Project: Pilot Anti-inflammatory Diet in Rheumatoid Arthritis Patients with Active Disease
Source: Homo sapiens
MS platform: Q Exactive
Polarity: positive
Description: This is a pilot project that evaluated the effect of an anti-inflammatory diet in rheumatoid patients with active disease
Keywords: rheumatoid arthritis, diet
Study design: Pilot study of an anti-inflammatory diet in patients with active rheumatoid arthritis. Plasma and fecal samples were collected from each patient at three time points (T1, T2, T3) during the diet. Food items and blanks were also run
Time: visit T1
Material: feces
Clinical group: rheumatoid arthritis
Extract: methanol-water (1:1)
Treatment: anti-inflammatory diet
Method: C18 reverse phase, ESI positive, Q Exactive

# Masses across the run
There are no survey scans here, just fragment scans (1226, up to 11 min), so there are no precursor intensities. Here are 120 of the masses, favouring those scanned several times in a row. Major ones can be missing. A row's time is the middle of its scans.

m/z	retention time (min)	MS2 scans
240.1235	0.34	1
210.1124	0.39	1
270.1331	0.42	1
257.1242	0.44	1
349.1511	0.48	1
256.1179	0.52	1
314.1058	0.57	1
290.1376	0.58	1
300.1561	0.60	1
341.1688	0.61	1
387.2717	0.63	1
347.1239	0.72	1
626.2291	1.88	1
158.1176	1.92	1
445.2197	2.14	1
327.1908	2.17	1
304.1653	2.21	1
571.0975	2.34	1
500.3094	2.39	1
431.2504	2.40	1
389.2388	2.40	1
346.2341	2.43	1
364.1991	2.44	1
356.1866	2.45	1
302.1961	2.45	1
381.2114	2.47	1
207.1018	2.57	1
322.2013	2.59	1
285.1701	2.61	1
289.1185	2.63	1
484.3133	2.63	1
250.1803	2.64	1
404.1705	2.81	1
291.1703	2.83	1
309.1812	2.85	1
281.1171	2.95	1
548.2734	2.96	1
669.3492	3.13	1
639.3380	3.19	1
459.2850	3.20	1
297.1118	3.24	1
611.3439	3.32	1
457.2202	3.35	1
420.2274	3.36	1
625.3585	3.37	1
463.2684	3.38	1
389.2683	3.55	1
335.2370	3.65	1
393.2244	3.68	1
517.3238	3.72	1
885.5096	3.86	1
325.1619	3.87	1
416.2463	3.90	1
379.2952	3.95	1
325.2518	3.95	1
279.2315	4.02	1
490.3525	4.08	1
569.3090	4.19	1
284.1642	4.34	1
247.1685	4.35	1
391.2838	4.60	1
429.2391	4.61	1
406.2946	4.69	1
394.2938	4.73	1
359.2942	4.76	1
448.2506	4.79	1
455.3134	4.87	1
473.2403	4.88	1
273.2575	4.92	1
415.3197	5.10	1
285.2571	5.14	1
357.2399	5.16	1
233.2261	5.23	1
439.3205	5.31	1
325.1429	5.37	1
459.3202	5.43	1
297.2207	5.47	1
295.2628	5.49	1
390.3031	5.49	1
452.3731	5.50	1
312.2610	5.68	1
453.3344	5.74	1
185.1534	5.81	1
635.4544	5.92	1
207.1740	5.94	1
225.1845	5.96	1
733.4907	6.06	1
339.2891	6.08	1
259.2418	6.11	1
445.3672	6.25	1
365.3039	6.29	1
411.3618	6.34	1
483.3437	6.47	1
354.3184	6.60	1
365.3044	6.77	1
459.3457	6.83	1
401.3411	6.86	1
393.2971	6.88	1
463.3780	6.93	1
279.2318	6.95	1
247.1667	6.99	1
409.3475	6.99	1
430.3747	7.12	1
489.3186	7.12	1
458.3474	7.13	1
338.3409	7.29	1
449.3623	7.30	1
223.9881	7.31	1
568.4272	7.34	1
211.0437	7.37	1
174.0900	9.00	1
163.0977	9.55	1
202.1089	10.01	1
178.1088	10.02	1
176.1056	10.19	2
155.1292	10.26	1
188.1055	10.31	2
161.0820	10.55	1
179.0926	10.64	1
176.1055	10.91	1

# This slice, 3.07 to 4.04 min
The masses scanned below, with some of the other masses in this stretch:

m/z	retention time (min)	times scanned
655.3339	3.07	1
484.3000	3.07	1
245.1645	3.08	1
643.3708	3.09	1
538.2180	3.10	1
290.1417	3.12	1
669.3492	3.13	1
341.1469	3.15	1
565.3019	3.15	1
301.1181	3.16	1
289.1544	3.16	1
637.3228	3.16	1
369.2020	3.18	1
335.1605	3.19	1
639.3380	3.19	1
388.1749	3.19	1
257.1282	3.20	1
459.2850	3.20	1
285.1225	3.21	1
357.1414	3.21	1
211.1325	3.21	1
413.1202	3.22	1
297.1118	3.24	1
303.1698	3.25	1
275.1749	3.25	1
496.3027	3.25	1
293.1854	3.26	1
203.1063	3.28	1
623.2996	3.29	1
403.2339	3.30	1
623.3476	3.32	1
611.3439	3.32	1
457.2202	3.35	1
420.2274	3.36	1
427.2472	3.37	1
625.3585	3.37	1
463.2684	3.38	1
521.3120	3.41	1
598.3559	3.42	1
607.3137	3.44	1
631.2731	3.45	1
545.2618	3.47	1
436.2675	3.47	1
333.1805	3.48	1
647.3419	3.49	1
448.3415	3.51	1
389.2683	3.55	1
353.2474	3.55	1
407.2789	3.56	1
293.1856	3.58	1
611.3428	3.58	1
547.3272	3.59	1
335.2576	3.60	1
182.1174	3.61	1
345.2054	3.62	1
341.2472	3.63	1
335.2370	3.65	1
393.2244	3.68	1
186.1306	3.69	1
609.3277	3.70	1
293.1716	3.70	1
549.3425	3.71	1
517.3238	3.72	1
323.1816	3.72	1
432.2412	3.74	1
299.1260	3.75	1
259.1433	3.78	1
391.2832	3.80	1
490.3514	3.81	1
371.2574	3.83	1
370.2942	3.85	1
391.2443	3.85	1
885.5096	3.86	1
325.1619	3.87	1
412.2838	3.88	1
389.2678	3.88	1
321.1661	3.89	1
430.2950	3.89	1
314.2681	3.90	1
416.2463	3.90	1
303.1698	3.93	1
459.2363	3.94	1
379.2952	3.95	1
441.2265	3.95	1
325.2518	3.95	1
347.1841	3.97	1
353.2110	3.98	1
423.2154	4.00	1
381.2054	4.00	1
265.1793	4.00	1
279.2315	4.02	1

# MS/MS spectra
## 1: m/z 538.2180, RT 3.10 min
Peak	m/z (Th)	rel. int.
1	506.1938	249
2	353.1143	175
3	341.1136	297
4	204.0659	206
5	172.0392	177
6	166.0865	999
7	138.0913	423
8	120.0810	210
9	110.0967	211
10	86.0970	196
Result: Precursor loses CH4O to 506.1938. Low-mass fragments fit 138.0913 C8H12NO+, 120.0810 C8H10N+, 110.0967 C7H12N+, 86.0970 C5H12N+. Possible markers: 120.0810 (phenylalanine immonium), 86.0970 (leucine or isoleucine immonium). Ranked ion formulas (unconfirmed): C28H32N3O8+ 0.25. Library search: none.

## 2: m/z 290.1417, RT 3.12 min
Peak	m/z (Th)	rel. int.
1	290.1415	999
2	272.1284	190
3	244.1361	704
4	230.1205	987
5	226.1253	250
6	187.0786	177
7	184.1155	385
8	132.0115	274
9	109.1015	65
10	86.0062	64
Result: Ion formula probably C13H24NO4S+. (p = 0.71).
Peak assignments:
290.1415 C13H24NO4S+ (precursor)
244.1361 C12H22NO2S+
230.1205 C11H20NO2S+
226.1253 C12H20NOS+
187.0786 C9H15O2S+
184.1155 C10H18NS+
132.0115 C4H6NO2S+
109.1015 C8H13+
86.0062 C3H4NS+

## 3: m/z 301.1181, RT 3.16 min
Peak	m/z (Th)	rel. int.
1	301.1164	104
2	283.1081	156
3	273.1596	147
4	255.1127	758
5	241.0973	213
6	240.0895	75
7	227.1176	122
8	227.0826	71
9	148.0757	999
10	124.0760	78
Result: C16H17N2O4+; most likely C16H16N2O4 as [M+H]+. No structure assigned. (p = 0.87).
Peak assignments:
301.1164 C16H17N2O4+ (precursor)
283.1081 C16H15N2O3+
255.1127 C15H15N2O2+
241.0973 C14H13N2O2+
227.1176 C14H15N2O+
227.0826 C13H11N2O2+
148.0757 C9H10NO+
124.0760 C7H10NO+

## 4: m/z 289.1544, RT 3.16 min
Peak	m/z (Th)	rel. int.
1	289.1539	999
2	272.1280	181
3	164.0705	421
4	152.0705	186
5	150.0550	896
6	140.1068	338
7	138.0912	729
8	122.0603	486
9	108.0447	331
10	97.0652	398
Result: Composition C16H21N2O3+; not identified further. (p = 0.99).
Peak assignments:
289.1539 C16H21N2O3+ (precursor)
272.1280 C16H18NO3+
164.0705 C9H10NO2+
152.0705 C8H10NO2+
150.0550 C8H8NO2+
140.1068 C8H14NO+
138.0912 C8H12NO+
122.0603 C7H8NO+
108.0447 C6H6NO+
97.0652 C6H9O+

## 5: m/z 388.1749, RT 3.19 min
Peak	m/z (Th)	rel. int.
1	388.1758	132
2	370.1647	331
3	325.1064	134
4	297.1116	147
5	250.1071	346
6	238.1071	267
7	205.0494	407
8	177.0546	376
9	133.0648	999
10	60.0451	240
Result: Ion formula probably C21H26NO6+. (p = 0.79).
Peak assignments:
388.1758 C21H26NO6+ (precursor)
370.1647 C21H24NO5+
325.1064 C19H17O5+
297.1116 C18H17O4+
250.1071 C13H16NO4+
238.1071 C12H16NO4+
205.0494 C11H9O4+
177.0546 C10H9O3+
133.0648 C9H9O+
60.0451 C2H6NO+

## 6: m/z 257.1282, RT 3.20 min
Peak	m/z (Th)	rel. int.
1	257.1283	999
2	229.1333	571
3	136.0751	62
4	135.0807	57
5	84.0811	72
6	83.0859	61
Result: Composition C15H17N2O2+; not identified further. (p = 0.98).
Peak assignments:
257.1283 C15H17N2O2+ (precursor)
229.1333 C14H17N2O+
136.0751 C8H10NO+
135.0807 C9H11O+
84.0811 C5H10N+
83.0859 C6H11+

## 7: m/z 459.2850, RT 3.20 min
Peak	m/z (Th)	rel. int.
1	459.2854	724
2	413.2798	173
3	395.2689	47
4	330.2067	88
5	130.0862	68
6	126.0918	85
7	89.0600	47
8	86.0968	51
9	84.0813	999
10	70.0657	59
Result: Ion C26H39N2O5+; neutral C26H38N2O5, RDBE 9; structure open.
Peak assignments:
459.2854 C26H39N2O5+ (precursor)
413.2798 C25H37N2O3+
395.2689 C25H35N2O2+
330.2067 C20H28NO3+
130.0862 C6H12NO2+
126.0918 C7H12NO+
86.0968 C5H12N+
84.0813 C5H10N+
70.0657 C4H8N+

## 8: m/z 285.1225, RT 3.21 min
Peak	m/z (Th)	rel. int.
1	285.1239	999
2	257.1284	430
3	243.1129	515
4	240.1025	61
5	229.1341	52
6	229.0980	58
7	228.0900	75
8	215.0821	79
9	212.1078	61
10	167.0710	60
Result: Composition C16H17N2O3+; not identified further. (p = 0.99).
Peak assignments:
285.1239 C16H17N2O3+ (precursor)
257.1284 C15H17N2O2+
243.1129 C14H15N2O2+
240.1025 C15H14NO2+
229.1341 C14H17N2O+
229.0980 C13H13N2O2+
228.0900 C13H12N2O2+•
215.0821 C12H11N2O2+
212.1078 C14H14NO+
167.0710 C9H11O3+

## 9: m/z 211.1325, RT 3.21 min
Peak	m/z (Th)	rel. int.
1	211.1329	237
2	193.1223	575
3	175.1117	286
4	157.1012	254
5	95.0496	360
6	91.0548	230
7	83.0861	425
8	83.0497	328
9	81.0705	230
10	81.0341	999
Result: Composition C12H19O3+; not identified further. (p = 1.00).
Peak assignments:
211.1329 C12H19O3+ (precursor)
193.1223 C12H17O2+
175.1117 C12H15O+
157.1012 C12H13+
95.0496 C6H7O+
91.0548 C7H7+
83.0861 C6H11+
83.0497 C5H7O+
81.0705 C6H9+
81.0341 C5H5O+

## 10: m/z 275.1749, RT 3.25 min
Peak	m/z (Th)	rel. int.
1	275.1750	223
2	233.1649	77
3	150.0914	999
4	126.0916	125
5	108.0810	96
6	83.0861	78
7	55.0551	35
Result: Ion formula probably C16H23N2O2+. (p = 0.73).
Peak assignments:
275.1750 C16H23N2O2+ (precursor)
233.1649 C14H21N2O+
150.0914 C9H12NO+
126.0916 C7H12NO+
108.0810 C7H10N+
83.0861 C6H11+

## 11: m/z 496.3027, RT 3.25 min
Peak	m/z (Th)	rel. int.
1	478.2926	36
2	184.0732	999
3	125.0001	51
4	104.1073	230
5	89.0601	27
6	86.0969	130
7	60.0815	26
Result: Lipid PC 15:0 (C23H46NO8P, [M+H]+); chains and positions are not fixed. (p = 0.94).
Peak assignments:
184.0732 C5H15NO4P+
125.0001 C2H6O4P+
104.1073 C5H14NO+
86.0969 C5H12N+

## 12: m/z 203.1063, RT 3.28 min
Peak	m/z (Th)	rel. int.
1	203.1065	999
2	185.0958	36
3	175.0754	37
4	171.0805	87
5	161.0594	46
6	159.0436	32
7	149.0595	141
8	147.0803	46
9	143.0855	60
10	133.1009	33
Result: The ion is best explained as C13H15O2+.
Peak assignments:
203.1065 C13H15O2+ (precursor)
185.0958 C13H13O+
175.0754 C11H11O2+
171.0805 C12H11O+
161.0594 C10H9O2+
159.0436 C10H7O2+
149.0595 C9H9O2+
147.0803 C10H11O+
143.0855 C11H11+
133.1009 C10H13+

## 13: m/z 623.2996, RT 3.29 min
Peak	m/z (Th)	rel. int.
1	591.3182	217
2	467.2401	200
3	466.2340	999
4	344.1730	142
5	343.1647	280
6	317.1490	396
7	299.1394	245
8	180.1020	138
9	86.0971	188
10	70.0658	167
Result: Low-mass fragments fit 86.0971 C5H12N+, 70.0658 C4H8N+. Possible markers: 86.0971 (leucine or isoleucine immonium), 70.0658 (proline immonium). Formula: undetermined. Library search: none.

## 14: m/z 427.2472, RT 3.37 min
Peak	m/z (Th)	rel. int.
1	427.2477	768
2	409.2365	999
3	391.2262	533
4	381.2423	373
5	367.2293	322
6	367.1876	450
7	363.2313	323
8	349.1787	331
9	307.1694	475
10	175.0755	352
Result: Composition C26H35O5+; not identified further. (p = 1.00).
Peak assignments:
427.2477 C26H35O5+ (precursor)
409.2365 C26H33O4+
391.2262 C26H31O3+
381.2423 C25H33O3+
363.2313 C25H31O2+
307.1694 C21H23O2+
175.0755 C11H11O2+

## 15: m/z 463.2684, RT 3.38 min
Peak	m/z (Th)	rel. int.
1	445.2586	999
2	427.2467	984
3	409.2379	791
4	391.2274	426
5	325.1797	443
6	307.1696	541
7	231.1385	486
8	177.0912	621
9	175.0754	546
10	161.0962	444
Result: Composition C26H39O7+; not identified further. (p = 0.91).
Peak assignments:
445.2586 C26H37O6+
427.2467 C26H35O5+
409.2379 C26H33O4+
391.2274 C26H31O3+
231.1385 C15H19O2+
177.0912 C11H13O2+
175.0754 C11H11O2+
161.0962 C11H13O+

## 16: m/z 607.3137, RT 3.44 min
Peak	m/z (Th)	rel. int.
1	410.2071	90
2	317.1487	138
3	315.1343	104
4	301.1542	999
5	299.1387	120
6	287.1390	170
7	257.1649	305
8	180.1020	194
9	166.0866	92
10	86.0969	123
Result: C33H43N4O7+; most likely C33H42N4O7 as [M+H]+. No structure assigned. (p = 0.92).
Peak assignments:
410.2071 C23H28N3O4+
317.1487 C14H23NO7+•
315.1343 C17H19N2O4+
301.1542 C17H21N2O3+
299.1387 C17H19N2O3+
287.1390 C16H19N2O3+
257.1649 C16H21N2O+
180.1020 C10H14NO2+
166.0866 C9H12NO2+
86.0969 C5H12N+

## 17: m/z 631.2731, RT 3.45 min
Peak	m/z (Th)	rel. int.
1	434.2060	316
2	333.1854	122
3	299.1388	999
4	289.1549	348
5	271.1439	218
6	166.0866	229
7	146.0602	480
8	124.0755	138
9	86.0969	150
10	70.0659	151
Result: C34H39N4O8+; most likely C34H38N4O8 as [M+H]+. No structure assigned. (p = 0.92). Class: Tetrapyrroles and derivatives.
Ranked candidates for C34H38N4O8 [M+H]+:
Brassica napus non-fluorescent chlorophyll catabolite 3, C=CC1=C(C)C(Cc2[nH]c(C3c4[nH]c(Cc5[nH]c(C=O)c(C)c5CCO)c(C)c4C(=O)C3C(=O)O)c(CCC(=O)O)c2C)NC1=O, p=0.44
not listed, p=0.56
Peak assignments:
434.2060 C22H30N2O7+•
333.1854 C23H25O2+
299.1388 C17H19N2O3+
289.1549 C16H21N2O3+
271.1439 C16H19N2O2+
166.0866 C9H12NO2+
146.0602 C9H8NO+
124.0755 C7H10NO+
86.0969 C5H12N+
70.0659 C4H8N+

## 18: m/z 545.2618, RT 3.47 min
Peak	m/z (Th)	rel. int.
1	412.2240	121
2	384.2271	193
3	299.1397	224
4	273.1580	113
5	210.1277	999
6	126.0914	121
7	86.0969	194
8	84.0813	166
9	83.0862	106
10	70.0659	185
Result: Low-mass fragments fit 126.0914 C7H12NO+, 86.0969 C5H12N+, 84.0813 C5H10N+, 83.0862 C6H11+, 70.0659 C4H8N+. Possible markers: 86.0969 (leucine or isoleucine immonium), 84.0813 (lysine or pipecolate immonium), 70.0659 (proline immonium). Formula: undetermined. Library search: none.

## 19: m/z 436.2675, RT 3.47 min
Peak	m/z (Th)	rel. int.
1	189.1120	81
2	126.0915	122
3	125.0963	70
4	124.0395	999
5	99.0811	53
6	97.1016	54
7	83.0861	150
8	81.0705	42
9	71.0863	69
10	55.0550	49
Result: Low-mass fragments fit 126.0915 C7H12NO+, 125.0963 C8H13O+, 124.0395 C6H6NO2+, 99.0811 C6H11O+, 97.1016 C7H13+, 83.0861 C6H11+, 71.0863 C5H11+. Ranked ion formulas (unconfirmed): C24H38NO6+ 0.23. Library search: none.

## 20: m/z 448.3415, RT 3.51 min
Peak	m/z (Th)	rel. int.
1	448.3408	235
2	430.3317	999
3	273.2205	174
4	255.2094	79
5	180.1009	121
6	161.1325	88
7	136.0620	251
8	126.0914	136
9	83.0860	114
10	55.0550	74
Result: Composition C27H46NO4+; not identified further. (p = 0.96).
Peak assignments:
448.3408 C27H46NO4+ (precursor)
430.3317 C27H44NO3+
161.1325 C12H17+
126.0914 C7H12NO+
83.0860 C6H11+
55.0550 C4H7+

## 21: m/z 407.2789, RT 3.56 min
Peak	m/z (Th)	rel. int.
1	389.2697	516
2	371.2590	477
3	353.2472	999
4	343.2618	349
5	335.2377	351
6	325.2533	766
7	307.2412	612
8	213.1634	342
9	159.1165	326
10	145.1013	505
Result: C24H39O5+; most likely C24H38O5 as [M+H]+. No structure assigned. (p = 0.98). Class: Steroids and steroid derivatives.
Ranked candidates for C24H38O5 [M+H]+:
3-alpha-7-beta-12-keto, CC(CCC(=O)O)C1CCC2C3C(O)CC4CC(O)CCC4(C)C3CC(=O)C12C, p=0.14
CC(CCC(=O)O)C1CCC2C3CCC4CC(O)CCC4(C)C3C(O)C(=O)C12C, p=0.11
3alpha,9alpha-Dihydroxy-11-oxo-5beta-cholan-24-oic Acid, CC(CCC(=O)O)C1CCC2C3CCC4CC(O)CCC4(C)C3(O)C(=O)CC12C, p=0.05
CC(CCC(=O)O)C1CC(=O)C2C3CCC4CC(O)CCC4(C)C3CC(O)C12C, p=0.03
not listed, p=0.67
Peak assignments:
389.2697 C24H37O4+
371.2590 C24H35O3+
353.2472 C24H33O2+
335.2377 C24H31O+
325.2533 C23H33O+
307.2412 C23H31+
213.1634 C16H21+
159.1165 C12H15+
145.1013 C11H13+

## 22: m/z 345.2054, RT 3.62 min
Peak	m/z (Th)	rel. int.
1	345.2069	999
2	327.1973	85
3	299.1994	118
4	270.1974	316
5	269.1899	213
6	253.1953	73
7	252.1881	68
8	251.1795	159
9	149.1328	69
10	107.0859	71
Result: Composition C21H29O4+; not identified further. (p = 0.99).
Peak assignments:
345.2069 C21H29O4+ (precursor)
327.1973 C21H27O3+
270.1974 C19H26O+•
269.1899 C19H25O+
253.1953 C19H25+
252.1881 C19H24+•
251.1795 C19H23+
149.1328 C11H17+
107.0859 C8H11+

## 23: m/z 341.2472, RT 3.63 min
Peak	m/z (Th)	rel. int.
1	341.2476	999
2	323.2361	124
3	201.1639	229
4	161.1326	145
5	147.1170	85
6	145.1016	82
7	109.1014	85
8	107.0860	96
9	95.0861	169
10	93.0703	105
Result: Composition C23H33O2+; not identified further. (p = 0.99).
Peak assignments:
341.2476 C23H33O2+ (precursor)
323.2361 C23H31O+
201.1639 C15H21+
161.1326 C12H17+
147.1170 C11H15+
145.1016 C11H13+
109.1014 C8H13+
107.0860 C8H11+
95.0861 C7H11+
93.0703 C7H9+

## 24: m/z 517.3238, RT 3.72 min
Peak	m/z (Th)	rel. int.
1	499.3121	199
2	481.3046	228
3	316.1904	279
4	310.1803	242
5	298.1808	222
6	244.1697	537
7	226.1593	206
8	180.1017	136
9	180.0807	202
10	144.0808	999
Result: Precursor loses 2 H2O to 481.3046. Low-mass fragments fit 144.0808 C10H10N+. Formula: undetermined. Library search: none.

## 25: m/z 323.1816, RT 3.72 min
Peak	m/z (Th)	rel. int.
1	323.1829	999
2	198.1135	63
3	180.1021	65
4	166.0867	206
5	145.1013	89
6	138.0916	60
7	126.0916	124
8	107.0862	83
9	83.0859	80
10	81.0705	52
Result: Low-mass fragments fit 145.1013 C11H13+, 126.0916 C7H12NO+, 107.0862 C8H11+, 83.0859 C6H11+, 81.0705 C6H9+. Ranked ion formulas (unconfirmed): C13H27N2O7+ 0.16; C14H31N2O2S2+ 0.10. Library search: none.

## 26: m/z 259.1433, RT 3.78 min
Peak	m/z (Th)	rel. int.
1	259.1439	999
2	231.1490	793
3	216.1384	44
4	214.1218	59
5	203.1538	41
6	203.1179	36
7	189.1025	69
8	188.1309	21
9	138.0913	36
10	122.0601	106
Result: Composition C15H19N2O2+; not identified further. (p = 1.00).
Peak assignments:
259.1439 C15H19N2O2+ (precursor)
231.1490 C14H19N2O+
216.1384 C14H18NO+
203.1538 C13H19N2+
203.1179 C12H15N2O+
189.1025 C11H13N2O+
138.0913 C8H12NO+
122.0601 C7H8NO+

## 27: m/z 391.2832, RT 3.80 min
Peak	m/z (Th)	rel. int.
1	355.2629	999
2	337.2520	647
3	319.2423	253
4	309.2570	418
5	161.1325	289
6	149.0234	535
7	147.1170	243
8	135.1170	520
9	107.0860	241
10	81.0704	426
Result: Composition C24H39O4+; not identified further. (p = 1.00).
Peak assignments:
355.2629 C24H35O2+
337.2520 C24H33O+
319.2423 C24H31+
309.2570 C23H33+
161.1325 C12H17+
149.0234 C8H5O3+
147.1170 C11H15+
135.1170 C10H15+
107.0860 C8H11+
81.0704 C6H9+

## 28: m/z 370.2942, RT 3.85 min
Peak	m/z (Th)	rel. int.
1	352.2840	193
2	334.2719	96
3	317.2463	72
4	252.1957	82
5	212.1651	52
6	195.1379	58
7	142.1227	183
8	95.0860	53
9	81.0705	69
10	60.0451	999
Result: Composition C21H40NO4+; not identified further. (p = 0.99).
Peak assignments:
352.2840 C21H38NO3+
252.1957 C15H26NO2+
212.1651 C12H22NO2+
195.1379 C12H19O2+
142.1227 C8H16NO+
95.0860 C7H11+
81.0705 C6H9+
60.0451 C2H6NO+

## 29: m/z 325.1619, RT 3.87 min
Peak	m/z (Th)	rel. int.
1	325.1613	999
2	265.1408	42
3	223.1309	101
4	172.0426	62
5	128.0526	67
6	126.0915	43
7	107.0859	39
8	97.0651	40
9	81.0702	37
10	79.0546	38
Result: Ion formula probably C15H26NaO6+. (p = 0.65).
Peak assignments:
325.1613 C15H26NaO6+ (precursor)
265.1408 C13H22NaO4+
223.1309 C11H20NaO3+
107.0859 C8H11+
97.0651 C6H9O+
81.0702 C6H9+
79.0546 C6H7+

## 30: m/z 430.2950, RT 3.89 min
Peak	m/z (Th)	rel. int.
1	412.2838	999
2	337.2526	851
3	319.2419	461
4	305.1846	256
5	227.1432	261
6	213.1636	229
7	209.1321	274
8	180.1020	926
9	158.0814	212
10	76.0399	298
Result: Composition C26H40NO4+; not identified further. (p = 1.00). Class: Steroids and steroid derivatives.
Peak assignments:
412.2838 C26H38NO3+
337.2526 C24H33O+
319.2419 C24H31+
227.1432 C16H19O+
213.1636 C16H21+
209.1321 C16H17+
180.1020 C10H14NO2+
158.0814 C7H12NO3+
76.0399 C2H6NO2+

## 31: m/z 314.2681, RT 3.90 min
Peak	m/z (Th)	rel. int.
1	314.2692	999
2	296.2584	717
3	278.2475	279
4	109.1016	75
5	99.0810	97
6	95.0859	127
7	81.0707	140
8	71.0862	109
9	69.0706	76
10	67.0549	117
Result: Composition C18H36NO3+; not identified further. (p = 0.99).
Peak assignments:
314.2692 C18H36NO3+ (precursor)
296.2584 C18H34NO2+
278.2475 C18H32NO+
109.1016 C8H13+
99.0810 C6H11O+
95.0859 C7H11+
81.0707 C6H9+
71.0862 C5H11+
69.0706 C5H9+
67.0549 C5H7+

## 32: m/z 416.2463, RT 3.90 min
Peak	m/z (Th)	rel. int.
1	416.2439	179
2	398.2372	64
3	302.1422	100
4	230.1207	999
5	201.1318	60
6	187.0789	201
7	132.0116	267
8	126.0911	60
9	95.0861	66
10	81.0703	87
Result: C21H38NO5S+ fits the precursor's mass; [M+H]+ of C21H37NO5S. Structure not assigned.
Peak assignments:
416.2439 C21H38NO5S+ (precursor)
398.2372 C21H36NO4S+
302.1422 C14H24NO4S+
230.1207 C11H20NO2S+
201.1318 C11H21OS+
187.0789 C9H15O2S+
132.0116 C4H6NO2S+
126.0911 C7H12NO+
95.0861 C7H11+
81.0703 C6H9+

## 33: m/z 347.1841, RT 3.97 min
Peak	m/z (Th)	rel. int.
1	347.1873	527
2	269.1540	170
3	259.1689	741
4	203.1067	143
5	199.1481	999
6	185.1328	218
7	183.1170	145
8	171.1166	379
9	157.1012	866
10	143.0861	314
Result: Precursor ion composition C20H27O5+; no structure assigned.
Peak assignments:
347.1873 C20H27O5+ (precursor)
269.1540 C18H21O2+
259.1689 C17H23O2+
203.1067 C13H15O2+
199.1481 C15H19+
185.1328 C14H17+
183.1170 C14H15+
171.1166 C13H15+
157.1012 C12H13+
143.0861 C11H11+

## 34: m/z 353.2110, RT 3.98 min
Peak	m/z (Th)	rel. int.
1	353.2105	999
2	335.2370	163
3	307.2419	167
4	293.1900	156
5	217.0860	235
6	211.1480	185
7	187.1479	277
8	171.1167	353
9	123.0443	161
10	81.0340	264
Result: Ion formula probably C23H29O3+. (p = 0.70).
Peak assignments:
353.2105 C23H29O3+ (precursor)
293.1900 C21H25O+
217.0860 C13H13O3+
211.1480 C16H19+
187.1479 C14H19+
171.1167 C13H15+
123.0443 C7H7O2+
81.0340 C5H5O+

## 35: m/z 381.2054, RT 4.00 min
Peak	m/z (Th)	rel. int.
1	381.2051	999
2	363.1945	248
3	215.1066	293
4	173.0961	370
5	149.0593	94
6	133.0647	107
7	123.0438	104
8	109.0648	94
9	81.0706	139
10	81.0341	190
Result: Composition C24H29O4+; not identified further. (p = 0.99).
Peak assignments:
381.2051 C24H29O4+ (precursor)
363.1945 C24H27O3+
215.1066 C14H15O2+
173.0961 C12H13O+
149.0593 C9H9O2+
133.0647 C9H9O+
123.0438 C7H7O2+
109.0648 C7H9O+
81.0706 C6H9+
81.0341 C5H5O+

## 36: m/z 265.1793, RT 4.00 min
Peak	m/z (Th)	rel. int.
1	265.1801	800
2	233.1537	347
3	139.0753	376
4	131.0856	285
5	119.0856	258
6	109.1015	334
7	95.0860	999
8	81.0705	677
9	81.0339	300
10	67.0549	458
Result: Composition C16H25O3+; not identified further. (p = 1.00).
Peak assignments:
265.1801 C16H25O3+ (precursor)
233.1537 C15H21O2+
139.0753 C8H11O2+
131.0856 C10H11+
119.0856 C9H11+
109.1015 C8H13+
95.0860 C7H11+
81.0705 C6H9+
81.0339 C5H5O+
67.0549 C5H7+

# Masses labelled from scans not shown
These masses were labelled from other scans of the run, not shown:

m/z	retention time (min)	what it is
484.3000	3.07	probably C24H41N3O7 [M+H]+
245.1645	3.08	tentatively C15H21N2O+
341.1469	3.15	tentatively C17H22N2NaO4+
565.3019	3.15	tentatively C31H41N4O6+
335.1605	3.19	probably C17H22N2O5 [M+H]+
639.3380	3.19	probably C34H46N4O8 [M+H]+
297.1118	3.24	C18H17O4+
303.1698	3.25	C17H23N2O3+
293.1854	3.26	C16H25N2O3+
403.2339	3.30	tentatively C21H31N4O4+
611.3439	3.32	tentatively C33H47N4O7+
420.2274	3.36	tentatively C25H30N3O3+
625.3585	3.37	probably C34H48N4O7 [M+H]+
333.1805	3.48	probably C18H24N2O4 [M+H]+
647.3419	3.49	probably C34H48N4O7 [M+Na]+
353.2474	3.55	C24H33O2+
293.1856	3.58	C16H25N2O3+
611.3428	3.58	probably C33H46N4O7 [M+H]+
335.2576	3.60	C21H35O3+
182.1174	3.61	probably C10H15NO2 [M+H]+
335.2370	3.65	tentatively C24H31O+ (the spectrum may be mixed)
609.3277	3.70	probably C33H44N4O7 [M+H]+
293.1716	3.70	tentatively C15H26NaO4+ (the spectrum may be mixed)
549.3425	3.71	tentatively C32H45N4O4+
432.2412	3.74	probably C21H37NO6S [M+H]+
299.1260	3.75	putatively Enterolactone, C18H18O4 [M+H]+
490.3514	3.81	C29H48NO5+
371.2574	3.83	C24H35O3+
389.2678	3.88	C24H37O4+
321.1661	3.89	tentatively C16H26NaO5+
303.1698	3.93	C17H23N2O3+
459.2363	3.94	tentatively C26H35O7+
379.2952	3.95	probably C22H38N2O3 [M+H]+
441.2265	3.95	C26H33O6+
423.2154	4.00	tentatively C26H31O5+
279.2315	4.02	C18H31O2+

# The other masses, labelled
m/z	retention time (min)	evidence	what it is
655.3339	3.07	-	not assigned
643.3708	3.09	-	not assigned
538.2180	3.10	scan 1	not assigned
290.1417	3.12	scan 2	tentatively C13H24NO4S+
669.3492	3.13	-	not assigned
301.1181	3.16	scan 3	probably C16H16N2O4 [M+H]+
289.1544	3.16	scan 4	C16H21N2O3+
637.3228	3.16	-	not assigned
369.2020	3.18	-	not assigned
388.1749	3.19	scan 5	tentatively C21H26NO6+
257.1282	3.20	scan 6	C15H17N2O2+
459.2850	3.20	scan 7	C26H39N2O5+
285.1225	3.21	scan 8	C16H17N2O3+
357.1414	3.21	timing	probably [M+Na]+ of the molecule that gives 335.1605 (C17H22N2O5)
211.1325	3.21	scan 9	C12H19O3+
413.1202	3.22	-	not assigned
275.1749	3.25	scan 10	tentatively C16H23N2O2+
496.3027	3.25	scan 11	PC 15:0, C23H46NO8P [M+H]+
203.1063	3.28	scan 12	C13H15O2+
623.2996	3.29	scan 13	not assigned
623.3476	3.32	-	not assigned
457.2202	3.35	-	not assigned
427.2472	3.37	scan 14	C26H35O5+
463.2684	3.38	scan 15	C26H39O7+
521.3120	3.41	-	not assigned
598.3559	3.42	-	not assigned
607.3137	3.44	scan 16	probably C33H42N4O7 [M+H]+
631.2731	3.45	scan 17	probably C34H38N4O8 [M+H]+
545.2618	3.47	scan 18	not assigned
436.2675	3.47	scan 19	not assigned
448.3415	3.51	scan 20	C27H46NO4+
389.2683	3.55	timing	probably [M+H-H2O]+ of the molecule that gives 407.2789 (C24H38O5)
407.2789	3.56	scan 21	probably C24H38O5 [M+H]+
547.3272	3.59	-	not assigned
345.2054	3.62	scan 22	C21H29O4+
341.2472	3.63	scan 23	C23H33O2+
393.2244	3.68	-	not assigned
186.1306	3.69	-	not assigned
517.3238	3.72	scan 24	not assigned
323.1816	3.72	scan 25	not assigned
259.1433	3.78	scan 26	C15H19N2O2+
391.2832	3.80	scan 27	C24H39O4+
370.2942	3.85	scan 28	C21H40NO4+
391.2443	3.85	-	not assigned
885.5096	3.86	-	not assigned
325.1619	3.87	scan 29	tentatively C15H26NaO6+
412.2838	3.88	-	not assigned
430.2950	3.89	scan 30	C26H40NO4+
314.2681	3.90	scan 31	C18H36NO3+
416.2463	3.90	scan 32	probably C21H37NO5S [M+H]+
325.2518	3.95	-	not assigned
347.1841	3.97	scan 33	C20H27O5+
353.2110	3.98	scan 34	tentatively C23H29O3+
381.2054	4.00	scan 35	C24H29O4+
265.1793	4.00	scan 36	C16H25O3+

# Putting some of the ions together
- At 3.19 min, 2 masses probably come from one molecule, C17H22N2O5: 335.1605 [M+H]+ and 357.1414 [M+Na]+.
- At 3.56 min, 2 masses probably come from one molecule, C24H38O5: 407.2789 [M+H]+ and 389.2683 [M+H-H2O]+.